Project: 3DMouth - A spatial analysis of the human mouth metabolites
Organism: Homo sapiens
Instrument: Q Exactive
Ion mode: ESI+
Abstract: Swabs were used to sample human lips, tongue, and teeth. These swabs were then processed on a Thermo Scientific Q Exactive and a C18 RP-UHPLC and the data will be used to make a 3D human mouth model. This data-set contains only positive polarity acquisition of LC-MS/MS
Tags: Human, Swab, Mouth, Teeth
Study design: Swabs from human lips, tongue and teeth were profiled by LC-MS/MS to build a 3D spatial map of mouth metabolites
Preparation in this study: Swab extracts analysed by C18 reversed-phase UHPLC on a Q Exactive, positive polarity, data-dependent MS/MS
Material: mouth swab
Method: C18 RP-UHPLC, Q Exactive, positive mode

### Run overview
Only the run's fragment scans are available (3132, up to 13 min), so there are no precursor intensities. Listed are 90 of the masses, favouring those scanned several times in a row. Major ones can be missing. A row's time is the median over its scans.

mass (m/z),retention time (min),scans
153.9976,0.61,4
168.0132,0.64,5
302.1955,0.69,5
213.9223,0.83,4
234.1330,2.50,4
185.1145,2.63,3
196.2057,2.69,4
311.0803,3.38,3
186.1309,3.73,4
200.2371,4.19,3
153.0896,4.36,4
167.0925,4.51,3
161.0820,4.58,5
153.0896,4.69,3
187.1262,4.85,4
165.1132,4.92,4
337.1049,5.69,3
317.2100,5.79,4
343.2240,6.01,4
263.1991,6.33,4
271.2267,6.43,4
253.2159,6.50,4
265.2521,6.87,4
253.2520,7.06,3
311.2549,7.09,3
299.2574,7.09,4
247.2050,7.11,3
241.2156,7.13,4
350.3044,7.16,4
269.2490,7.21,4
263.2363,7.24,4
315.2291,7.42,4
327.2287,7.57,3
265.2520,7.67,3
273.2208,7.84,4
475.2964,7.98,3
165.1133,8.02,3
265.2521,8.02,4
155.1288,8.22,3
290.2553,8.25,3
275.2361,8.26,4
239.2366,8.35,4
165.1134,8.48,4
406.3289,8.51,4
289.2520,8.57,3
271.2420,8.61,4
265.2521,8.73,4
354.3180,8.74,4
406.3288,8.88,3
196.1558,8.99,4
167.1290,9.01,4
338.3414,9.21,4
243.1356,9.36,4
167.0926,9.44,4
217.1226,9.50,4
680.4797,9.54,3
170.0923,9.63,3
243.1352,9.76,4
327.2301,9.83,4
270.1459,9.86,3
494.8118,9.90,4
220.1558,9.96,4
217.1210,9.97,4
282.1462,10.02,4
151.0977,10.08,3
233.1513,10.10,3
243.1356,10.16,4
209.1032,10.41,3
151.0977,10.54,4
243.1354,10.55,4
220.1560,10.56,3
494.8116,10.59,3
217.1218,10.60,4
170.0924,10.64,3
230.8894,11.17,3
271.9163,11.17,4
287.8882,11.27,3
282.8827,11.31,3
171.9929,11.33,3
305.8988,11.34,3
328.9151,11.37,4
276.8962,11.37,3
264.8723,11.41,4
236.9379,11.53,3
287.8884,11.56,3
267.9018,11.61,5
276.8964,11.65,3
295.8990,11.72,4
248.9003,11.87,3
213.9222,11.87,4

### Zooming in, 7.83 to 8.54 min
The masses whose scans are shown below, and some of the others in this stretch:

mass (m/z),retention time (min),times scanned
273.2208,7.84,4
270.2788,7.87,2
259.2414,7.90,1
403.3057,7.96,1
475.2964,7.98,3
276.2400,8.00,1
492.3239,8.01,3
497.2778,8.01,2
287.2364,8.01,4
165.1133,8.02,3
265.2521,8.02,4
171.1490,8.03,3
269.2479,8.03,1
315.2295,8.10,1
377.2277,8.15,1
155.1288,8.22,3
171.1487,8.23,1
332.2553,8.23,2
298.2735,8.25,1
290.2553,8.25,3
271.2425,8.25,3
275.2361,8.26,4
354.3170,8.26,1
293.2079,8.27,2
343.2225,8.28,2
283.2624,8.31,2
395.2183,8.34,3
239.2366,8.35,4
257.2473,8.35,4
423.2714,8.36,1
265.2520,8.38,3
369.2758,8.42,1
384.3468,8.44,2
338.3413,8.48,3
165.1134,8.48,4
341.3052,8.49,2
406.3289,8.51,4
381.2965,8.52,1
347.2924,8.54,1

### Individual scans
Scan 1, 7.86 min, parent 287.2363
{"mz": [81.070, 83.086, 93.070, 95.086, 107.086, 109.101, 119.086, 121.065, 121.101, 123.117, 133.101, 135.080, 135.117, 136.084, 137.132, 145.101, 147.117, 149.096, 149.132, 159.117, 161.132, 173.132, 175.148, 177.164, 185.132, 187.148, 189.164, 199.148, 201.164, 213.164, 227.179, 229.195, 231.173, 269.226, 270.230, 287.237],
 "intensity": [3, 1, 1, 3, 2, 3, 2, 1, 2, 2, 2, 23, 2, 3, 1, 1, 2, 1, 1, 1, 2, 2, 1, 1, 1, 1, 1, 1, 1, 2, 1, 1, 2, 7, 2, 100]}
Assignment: The ion is C20H31O+.
Peaks:
  m/z 81.070 C6H9+
  m/z 83.086 C6H11+
  m/z 93.070 C7H9+
  m/z 95.086 C7H11+
  m/z 107.086 C8H11+
  m/z 109.101 C8H13+
  m/z 119.086 C9H11+
  m/z 121.065 C8H9O+
  m/z 121.101 C9H13+
  m/z 123.117 C9H15+
  m/z 133.101 C10H13+
  m/z 135.080 C9H11O+
  m/z 135.117 C10H15+
  m/z 137.132 C10H17+
  m/z 147.117 C11H15+
  m/z 149.096 C10H13O+
  m/z 149.132 C11H17+
  m/z 159.117 C12H15+
  m/z 161.132 C12H17+
  m/z 173.132 C13H17+
  m/z 177.164 C13H21+
  m/z 187.148 C14H19+
  m/z 189.164 C14H21+
  m/z 199.148 C15H19+
  m/z 201.164 C15H21+
  m/z 213.164 C16H21+
  m/z 227.179 C17H23+
  m/z 229.195 C17H25+
  m/z 287.237 C20H31O+ (precursor)

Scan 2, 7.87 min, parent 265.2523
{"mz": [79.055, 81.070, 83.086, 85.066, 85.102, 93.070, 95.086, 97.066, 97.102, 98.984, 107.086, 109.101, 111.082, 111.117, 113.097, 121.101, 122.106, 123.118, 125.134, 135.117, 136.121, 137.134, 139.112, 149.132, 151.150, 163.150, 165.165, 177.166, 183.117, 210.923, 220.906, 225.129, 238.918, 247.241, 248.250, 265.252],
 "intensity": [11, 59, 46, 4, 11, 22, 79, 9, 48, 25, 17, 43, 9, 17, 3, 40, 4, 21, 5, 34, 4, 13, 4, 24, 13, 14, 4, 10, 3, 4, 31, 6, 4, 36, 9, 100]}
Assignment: The ion is C18H33O+. Class: Fatty Acyls.
Peaks:
  m/z 79.055 C6H7+
  m/z 81.070 C6H9+
  m/z 83.086 C6H11+
  m/z 85.066 C5H9O+
  m/z 85.102 C6H13+
  m/z 93.070 C7H9+
  m/z 95.086 C7H11+
  m/z 97.066 C6H9O+
  m/z 97.102 C7H13+
  m/z 107.086 C8H11+
  m/z 109.101 C8H13+
  m/z 111.082 C7H11O+
  m/z 111.117 C8H15+
  m/z 113.097 C7H13O+
  m/z 121.101 C9H13+
  m/z 123.118 C9H15+
  m/z 125.134 C9H17+
  m/z 135.117 C10H15+
  m/z 137.134 C10H17+
  m/z 139.112 C9H15O+
  m/z 149.132 C11H17+
  m/z 165.165 C12H21+
  m/z 265.252 C18H33O+ (precursor)

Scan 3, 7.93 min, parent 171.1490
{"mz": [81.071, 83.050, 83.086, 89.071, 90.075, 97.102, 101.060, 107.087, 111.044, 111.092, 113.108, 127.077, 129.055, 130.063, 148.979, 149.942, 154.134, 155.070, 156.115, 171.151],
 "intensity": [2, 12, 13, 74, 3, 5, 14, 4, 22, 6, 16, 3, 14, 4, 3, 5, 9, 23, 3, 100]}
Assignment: C9H19N2O+; most likely C9H18N2O as [M+H]+. No structure assigned.
Peaks:
  m/z 83.050 C5H7O+
  m/z 83.086 C6H11+
  m/z 89.071 C3H9N2O+
  m/z 97.102 C7H13+
  m/z 107.087 C8H11+
  m/z 111.092 C6H11N2+
  m/z 113.108 C6H13N2+
  m/z 171.151 C9H19N2O+ (precursor)

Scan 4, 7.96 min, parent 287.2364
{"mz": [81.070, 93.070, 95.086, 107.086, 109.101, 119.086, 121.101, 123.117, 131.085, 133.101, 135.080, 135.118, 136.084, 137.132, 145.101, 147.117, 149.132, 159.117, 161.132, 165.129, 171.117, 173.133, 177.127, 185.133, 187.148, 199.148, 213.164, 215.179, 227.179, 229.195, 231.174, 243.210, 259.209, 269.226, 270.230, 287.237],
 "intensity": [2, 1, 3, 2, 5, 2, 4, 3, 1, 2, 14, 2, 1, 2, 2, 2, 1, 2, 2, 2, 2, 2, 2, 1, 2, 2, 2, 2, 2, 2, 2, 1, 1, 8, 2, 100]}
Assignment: The ion is C20H31O+.
Peaks:
  m/z 81.070 C6H9+
  m/z 93.070 C7H9+
  m/z 95.086 C7H11+
  m/z 107.086 C8H11+
  m/z 109.101 C8H13+
  m/z 119.086 C9H11+
  m/z 121.101 C9H13+
  m/z 123.117 C9H15+
  m/z 131.085 C10H11+
  m/z 133.101 C10H13+
  m/z 135.080 C9H11O+
  m/z 135.118 C10H15+
  m/z 137.132 C10H17+
  m/z 145.101 C11H13+
  m/z 147.117 C11H15+
  m/z 149.132 C11H17+
  m/z 159.117 C12H15+
  m/z 161.132 C12H17+
  m/z 171.117 C13H15+
  m/z 173.133 C13H17+
  m/z 185.133 C14H17+
  m/z 227.179 C17H23+
  m/z 229.195 C17H25+
  m/z 287.237 C20H31O+ (precursor)

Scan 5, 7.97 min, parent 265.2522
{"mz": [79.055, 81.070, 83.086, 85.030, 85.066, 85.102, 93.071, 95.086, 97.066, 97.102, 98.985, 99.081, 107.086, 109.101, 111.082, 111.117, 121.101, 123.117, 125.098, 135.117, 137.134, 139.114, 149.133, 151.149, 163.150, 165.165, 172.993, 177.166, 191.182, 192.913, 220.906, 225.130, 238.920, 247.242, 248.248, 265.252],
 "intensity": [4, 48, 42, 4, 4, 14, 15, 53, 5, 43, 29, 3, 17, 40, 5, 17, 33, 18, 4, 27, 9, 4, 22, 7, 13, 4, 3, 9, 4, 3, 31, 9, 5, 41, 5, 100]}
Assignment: The ion is C18H33O+. Class: Fatty Acyls.
Peaks:
  m/z 79.055 C6H7+
  m/z 81.070 C6H9+
  m/z 83.086 C6H11+
  m/z 85.066 C5H9O+
  m/z 85.102 C6H13+
  m/z 93.071 C7H9+
  m/z 95.086 C7H11+
  m/z 97.066 C6H9O+
  m/z 97.102 C7H13+
  m/z 99.081 C6H11O+
  m/z 107.086 C8H11+
  m/z 109.101 C8H13+
  m/z 111.082 C7H11O+
  m/z 111.117 C8H15+
  m/z 121.101 C9H13+
  m/z 123.117 C9H15+
  m/z 125.098 C8H13O+
  m/z 135.117 C10H15+
  m/z 137.134 C10H17+
  m/z 149.133 C11H17+
  m/z 151.149 C11H19+
  m/z 165.165 C12H21+
  m/z 265.252 C18H33O+ (precursor)

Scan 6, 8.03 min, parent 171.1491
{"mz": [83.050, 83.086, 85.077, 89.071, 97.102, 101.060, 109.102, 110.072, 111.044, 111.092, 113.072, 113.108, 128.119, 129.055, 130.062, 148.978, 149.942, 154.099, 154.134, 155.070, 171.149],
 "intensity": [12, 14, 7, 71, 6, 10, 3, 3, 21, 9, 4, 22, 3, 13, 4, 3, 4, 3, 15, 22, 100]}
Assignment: C9H19N2O+; most likely C9H18N2O as [M+H]+. No structure assigned.
Peaks:
  m/z 83.050 C5H7O+
  m/z 83.086 C6H11+
  m/z 85.077 C4H9N2+
  m/z 89.071 C3H9N2O+
  m/z 97.102 C7H13+
  m/z 109.102 C8H13+
  m/z 111.092 C6H11N2+
  m/z 113.072 C5H9N2O+
  m/z 113.108 C6H13N2+
  m/z 171.149 C9H19N2O+ (precursor)

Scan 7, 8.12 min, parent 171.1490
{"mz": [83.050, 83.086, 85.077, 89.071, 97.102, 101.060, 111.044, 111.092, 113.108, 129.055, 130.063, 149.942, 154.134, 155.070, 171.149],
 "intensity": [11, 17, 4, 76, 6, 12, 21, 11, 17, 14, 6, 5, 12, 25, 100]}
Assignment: C9H19N2O+; most likely C9H18N2O as [M+H]+. No structure assigned.
Peaks:
  m/z 83.050 C5H7O+
  m/z 83.086 C6H11+
  m/z 85.077 C4H9N2+
  m/z 89.071 C3H9N2O+
  m/z 97.102 C7H13+
  m/z 111.092 C6H11N2+
  m/z 113.108 C6H13N2+
  m/z 171.149 C9H19N2O+ (precursor)

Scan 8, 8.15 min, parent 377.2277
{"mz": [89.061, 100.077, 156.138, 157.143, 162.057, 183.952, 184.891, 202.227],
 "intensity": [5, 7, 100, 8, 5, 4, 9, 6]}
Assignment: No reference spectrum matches. No formula scored well. By mass alone: 100.077 C5H10NO+, 89.061 C4H9O2+.

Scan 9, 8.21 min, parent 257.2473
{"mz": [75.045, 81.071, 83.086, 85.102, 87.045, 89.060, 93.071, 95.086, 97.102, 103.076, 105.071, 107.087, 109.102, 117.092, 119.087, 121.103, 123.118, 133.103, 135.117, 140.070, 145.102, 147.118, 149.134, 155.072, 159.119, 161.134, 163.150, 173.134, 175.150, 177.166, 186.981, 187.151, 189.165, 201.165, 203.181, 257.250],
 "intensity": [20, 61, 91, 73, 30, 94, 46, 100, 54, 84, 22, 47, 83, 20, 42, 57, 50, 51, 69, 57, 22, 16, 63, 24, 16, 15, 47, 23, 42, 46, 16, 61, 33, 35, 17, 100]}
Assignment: The ion is C16H33O2+.
Peaks:
  m/z 75.045 C3H7O2+
  m/z 83.086 C6H11+
  m/z 85.102 C6H13+
  m/z 87.045 C4H7O2+
  m/z 93.071 C7H9+
  m/z 95.086 C7H11+
  m/z 97.102 C7H13+
  m/z 103.076 C5H11O2+
  m/z 107.087 C8H11+
  m/z 109.102 C8H13+
  m/z 117.092 C6H13O2+
  m/z 121.103 C9H13+
  m/z 123.118 C9H15+
  m/z 135.117 C10H15+
  m/z 257.250 C16H33O2+ (precursor)
Structure candidates for C16H32O2 [M+H]+, most likely first:
  Methyl pentadecanoate, CCCCCCCCCCCCCCC(=O)OC 0.47
  something else 0.53

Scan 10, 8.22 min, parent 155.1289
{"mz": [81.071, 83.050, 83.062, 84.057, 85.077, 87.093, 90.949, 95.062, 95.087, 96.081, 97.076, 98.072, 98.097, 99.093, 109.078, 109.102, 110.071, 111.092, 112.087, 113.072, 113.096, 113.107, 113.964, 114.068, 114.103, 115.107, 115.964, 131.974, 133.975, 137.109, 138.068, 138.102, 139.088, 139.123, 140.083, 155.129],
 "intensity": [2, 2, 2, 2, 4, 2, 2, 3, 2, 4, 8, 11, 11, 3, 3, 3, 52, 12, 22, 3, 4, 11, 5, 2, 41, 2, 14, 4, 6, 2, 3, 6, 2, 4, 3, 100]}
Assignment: The ion is C7H15N4+.
Peaks:
  m/z 84.057 C3H6N3+
  m/z 85.077 C4H9N2+
  m/z 95.062 C5H7N2+
  m/z 96.081 C6H10N+
  m/z 97.076 C5H9N2+
  m/z 98.072 C4H8N3+
  m/z 98.097 C6H12N+
  m/z 99.093 C5H11N2+
  m/z 109.078 C6H9N2+
  m/z 110.071 C5H8N3+
  m/z 111.092 C6H11N2+
  m/z 112.087 C5H10N3+
  m/z 113.107 C6H13N2+
  m/z 114.103 C5H12N3+
  m/z 138.102 C7H12N3+
  m/z 155.129 C7H15N4+ (precursor)

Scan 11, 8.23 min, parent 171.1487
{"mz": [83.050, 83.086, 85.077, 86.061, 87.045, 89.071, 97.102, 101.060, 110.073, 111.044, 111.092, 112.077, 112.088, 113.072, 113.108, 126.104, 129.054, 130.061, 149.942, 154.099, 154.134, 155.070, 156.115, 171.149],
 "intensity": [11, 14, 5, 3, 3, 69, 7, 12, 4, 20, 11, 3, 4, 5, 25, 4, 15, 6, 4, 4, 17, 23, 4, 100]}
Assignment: C9H19N2O+; most likely C9H18N2O as [M+H]+. No structure assigned.
Peaks:
  m/z 83.050 C5H7O+
  m/z 83.086 C6H11+
  m/z 85.077 C4H9N2+
  m/z 86.061 C4H8NO+
  m/z 89.071 C3H9N2O+
  m/z 97.102 C7H13+
  m/z 111.092 C6H11N2+
  m/z 112.077 C6H10NO+
  m/z 113.108 C6H13N2+
  m/z 171.149 C9H19N2O+ (precursor)

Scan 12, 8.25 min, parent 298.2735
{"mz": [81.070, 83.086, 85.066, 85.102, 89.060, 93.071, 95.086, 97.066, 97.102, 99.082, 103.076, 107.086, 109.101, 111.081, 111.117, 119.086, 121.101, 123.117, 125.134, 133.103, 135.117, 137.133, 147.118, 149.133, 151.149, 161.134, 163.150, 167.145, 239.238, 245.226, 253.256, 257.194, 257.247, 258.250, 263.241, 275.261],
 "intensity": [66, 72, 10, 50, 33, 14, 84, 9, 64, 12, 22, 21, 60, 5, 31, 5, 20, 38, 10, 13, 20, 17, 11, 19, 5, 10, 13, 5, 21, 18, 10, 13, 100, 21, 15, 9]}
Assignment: The ion is C18H36NO2+.
Peaks:
  m/z 81.070 C6H9+
  m/z 83.086 C6H11+
  m/z 85.066 C5H9O+
  m/z 85.102 C6H13+
  m/z 93.071 C7H9+
  m/z 95.086 C7H11+
  m/z 97.066 C6H9O+
  m/z 97.102 C7H13+
  m/z 99.082 C6H11O+
  m/z 103.076 C5H11O2+
  m/z 107.086 C8H11+
  m/z 109.101 C8H13+
  m/z 111.081 C7H11O+
  m/z 111.117 C8H15+
  m/z 119.086 C9H11+
  m/z 121.101 C9H13+
  m/z 123.117 C9H15+
  m/z 125.134 C9H17+
  m/z 133.103 C10H13+
  m/z 135.117 C10H15+
  m/z 137.133 C10H17+
  m/z 147.118 C11H15+
  m/z 149.133 C11H17+
  m/z 151.149 C11H19+
  m/z 167.145 C11H19O+
  m/z 239.238 C16H31O+
  m/z 245.226 C18H29+

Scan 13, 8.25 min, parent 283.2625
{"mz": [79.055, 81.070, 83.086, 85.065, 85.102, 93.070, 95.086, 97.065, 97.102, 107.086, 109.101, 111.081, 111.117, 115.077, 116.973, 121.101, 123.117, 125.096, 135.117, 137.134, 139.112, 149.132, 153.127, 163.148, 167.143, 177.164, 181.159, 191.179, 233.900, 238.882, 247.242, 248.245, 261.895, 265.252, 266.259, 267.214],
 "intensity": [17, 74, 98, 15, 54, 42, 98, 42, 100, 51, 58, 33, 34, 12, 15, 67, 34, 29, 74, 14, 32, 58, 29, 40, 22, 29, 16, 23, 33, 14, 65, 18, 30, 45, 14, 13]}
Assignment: [M+H]+ of C18H34O2. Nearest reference: FA 18:1; the fit is partial. Belongs to fatty acid.
Peaks:
  m/z 95.086 C7H11+
  m/z 97.065 C6H9O+
  m/z 97.102 C7H13+
  m/z 107.086 C8H11+
  m/z 109.101 C8H13+
  m/z 111.081 C7H11O+
  m/z 111.117 C8H15+
  m/z 115.077 C6H11O2+
  m/z 121.101 C9H13+
  m/z 123.117 C9H15+
  m/z 125.096 C8H13O+
  m/z 135.117 C10H15+
  m/z 137.134 C10H17+
  m/z 139.112 C9H15O+
  m/z 149.132 C11H17+
  m/z 153.127 C10H17O+
  m/z 167.143 C11H19O+
  m/z 181.159 C12H21O+
  m/z 247.242 C18H31+

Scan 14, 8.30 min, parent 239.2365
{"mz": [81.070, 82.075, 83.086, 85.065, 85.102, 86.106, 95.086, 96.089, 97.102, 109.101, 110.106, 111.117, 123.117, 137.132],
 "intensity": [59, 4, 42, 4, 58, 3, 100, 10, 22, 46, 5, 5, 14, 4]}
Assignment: The ion is C16H31O+. Class: Fatty Acyls.
Peaks:
  m/z 81.070 C6H9+
  m/z 83.086 C6H11+
  m/z 85.102 C6H13+
  m/z 95.086 C7H11+
  m/z 97.102 C7H13+
  m/z 109.101 C8H13+
  m/z 111.117 C8H15+
  m/z 123.117 C9H15+

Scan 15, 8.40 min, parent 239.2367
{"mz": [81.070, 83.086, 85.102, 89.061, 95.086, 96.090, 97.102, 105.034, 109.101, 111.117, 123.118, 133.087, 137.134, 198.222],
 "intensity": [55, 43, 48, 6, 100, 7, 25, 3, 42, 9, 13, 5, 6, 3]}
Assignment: The ion is C16H31O+. Class: Fatty Acyls.
Peaks:
  m/z 81.070 C6H9+
  m/z 83.086 C6H11+
  m/z 85.102 C6H13+
  m/z 95.086 C7H11+
  m/z 97.102 C7H13+
  m/z 109.101 C8H13+
  m/z 111.117 C8H15+
  m/z 123.118 C9H15+
  m/z 137.134 C10H17+

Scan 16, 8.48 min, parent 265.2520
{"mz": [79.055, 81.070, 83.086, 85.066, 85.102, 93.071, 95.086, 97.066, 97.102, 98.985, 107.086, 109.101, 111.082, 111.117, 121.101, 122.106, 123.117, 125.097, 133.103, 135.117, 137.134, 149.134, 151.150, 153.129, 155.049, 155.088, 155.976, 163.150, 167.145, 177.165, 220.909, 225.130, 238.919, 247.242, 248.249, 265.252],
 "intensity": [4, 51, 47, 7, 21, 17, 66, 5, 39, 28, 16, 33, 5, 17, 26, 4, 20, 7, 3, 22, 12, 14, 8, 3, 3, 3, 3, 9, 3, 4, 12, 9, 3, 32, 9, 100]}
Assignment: The ion is C18H33O+. Class: Fatty Acyls.
Peaks:
  m/z 79.055 C6H7+
  m/z 81.070 C6H9+
  m/z 83.086 C6H11+
  m/z 85.066 C5H9O+
  m/z 85.102 C6H13+
  m/z 93.071 C7H9+
  m/z 95.086 C7H11+
  m/z 97.066 C6H9O+
  m/z 97.102 C7H13+
  m/z 107.086 C8H11+
  m/z 109.101 C8H13+
  m/z 111.082 C7H11O+
  m/z 111.117 C8H15+
  m/z 121.101 C9H13+
  m/z 123.117 C9H15+
  m/z 125.097 C8H13O+
  m/z 135.117 C10H15+
  m/z 137.134 C10H17+
  m/z 151.150 C11H19+
  m/z 177.165 C13H21+
  m/z 265.252 C18H33O+ (precursor)

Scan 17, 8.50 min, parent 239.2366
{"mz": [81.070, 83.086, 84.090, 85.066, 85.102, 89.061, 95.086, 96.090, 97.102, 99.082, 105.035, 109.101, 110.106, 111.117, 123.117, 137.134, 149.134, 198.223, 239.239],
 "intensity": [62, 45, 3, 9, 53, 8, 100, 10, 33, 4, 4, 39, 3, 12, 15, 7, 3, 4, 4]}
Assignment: The ion is C16H31O+. Class: Fatty Acyls.
Peaks:
  m/z 81.070 C6H9+
  m/z 83.086 C6H11+
  m/z 85.066 C5H9O+
  m/z 85.102 C6H13+
  m/z 95.086 C7H11+
  m/z 97.102 C7H13+
  m/z 109.101 C8H13+
  m/z 111.117 C8H15+
  m/z 123.117 C9H15+
  m/z 137.134 C10H17+
  m/z 239.239 C16H31O+ (precursor)

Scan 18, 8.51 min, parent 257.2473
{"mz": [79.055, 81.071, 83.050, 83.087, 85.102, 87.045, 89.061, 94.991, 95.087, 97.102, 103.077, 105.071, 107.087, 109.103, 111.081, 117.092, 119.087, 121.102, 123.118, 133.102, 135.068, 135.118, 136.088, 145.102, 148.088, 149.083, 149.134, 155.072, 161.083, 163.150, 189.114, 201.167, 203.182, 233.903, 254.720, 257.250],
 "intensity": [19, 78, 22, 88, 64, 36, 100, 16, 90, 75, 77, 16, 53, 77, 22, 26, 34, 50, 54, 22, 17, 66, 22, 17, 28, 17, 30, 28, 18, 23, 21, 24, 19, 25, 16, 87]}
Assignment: The ion is C16H33O2+. Class: Fatty Acyls.
Peaks:
  m/z 79.055 C6H7+
  m/z 81.071 C6H9+
  m/z 83.050 C5H7O+
  m/z 83.087 C6H11+
  m/z 85.102 C6H13+
  m/z 87.045 C4H7O2+
  m/z 95.087 C7H11+
  m/z 97.102 C7H13+
  m/z 103.077 C5H11O2+
  m/z 107.087 C8H11+
  m/z 109.103 C8H13+
  m/z 111.081 C7H11O+
  m/z 117.092 C6H13O2+
  m/z 121.102 C9H13+
  m/z 123.118 C9H15+
  m/z 135.118 C10H15+
  m/z 257.250 C16H33O2+ (precursor)
Structure candidates for C16H32O2 [M+H]+, most likely first:
  Methyl pentadecanoate, CCCCCCCCCCCCCCC(=O)OC 0.47
  something else 0.53

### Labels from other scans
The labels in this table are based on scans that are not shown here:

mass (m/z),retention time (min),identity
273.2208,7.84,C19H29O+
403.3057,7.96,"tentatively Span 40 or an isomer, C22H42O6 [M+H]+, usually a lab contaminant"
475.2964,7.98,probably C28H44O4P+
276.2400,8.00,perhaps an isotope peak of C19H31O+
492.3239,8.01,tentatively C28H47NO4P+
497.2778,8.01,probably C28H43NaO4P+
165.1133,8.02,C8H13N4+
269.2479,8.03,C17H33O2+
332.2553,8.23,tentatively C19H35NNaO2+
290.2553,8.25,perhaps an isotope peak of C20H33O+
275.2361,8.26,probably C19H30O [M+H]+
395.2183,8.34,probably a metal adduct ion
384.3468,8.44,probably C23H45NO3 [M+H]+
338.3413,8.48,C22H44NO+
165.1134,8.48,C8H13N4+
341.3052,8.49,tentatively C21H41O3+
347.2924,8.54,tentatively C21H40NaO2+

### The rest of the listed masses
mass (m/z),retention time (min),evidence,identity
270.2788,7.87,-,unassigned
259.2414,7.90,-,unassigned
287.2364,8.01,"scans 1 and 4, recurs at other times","C20H31O+ (perhaps background, or a peak's tail)"
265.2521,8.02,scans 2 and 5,C18H33O+
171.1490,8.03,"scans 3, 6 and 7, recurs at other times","probably C9H18N2O [M+H]+ (perhaps background, or a peak's tail)"
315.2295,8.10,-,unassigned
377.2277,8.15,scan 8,unassigned
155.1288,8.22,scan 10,C7H15N4+
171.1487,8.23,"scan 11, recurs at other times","probably C9H18N2O [M+H]+ (perhaps background, or a peak's tail)"
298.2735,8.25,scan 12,C18H36NO2+
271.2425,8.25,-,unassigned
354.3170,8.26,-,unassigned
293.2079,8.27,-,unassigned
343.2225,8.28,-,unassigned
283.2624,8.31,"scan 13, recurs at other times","tentatively FA 18:1 or an isomer, C18H34O2 [M+H]+ (perhaps background, or a peak's tail)"
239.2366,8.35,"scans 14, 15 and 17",C16H31O+
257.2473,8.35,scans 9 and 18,C16H33O2+
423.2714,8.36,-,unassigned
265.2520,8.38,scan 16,C18H33O+
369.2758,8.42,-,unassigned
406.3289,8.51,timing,probably [M+Na]+ of the molecule that gives 384.3468 (C23H45NO3)
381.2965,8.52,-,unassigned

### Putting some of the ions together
- At 8.44 min, 2 masses probably come from one molecule, C23H45NO3: 384.3468 [M+H]+ and 406.3289 [M+Na]+.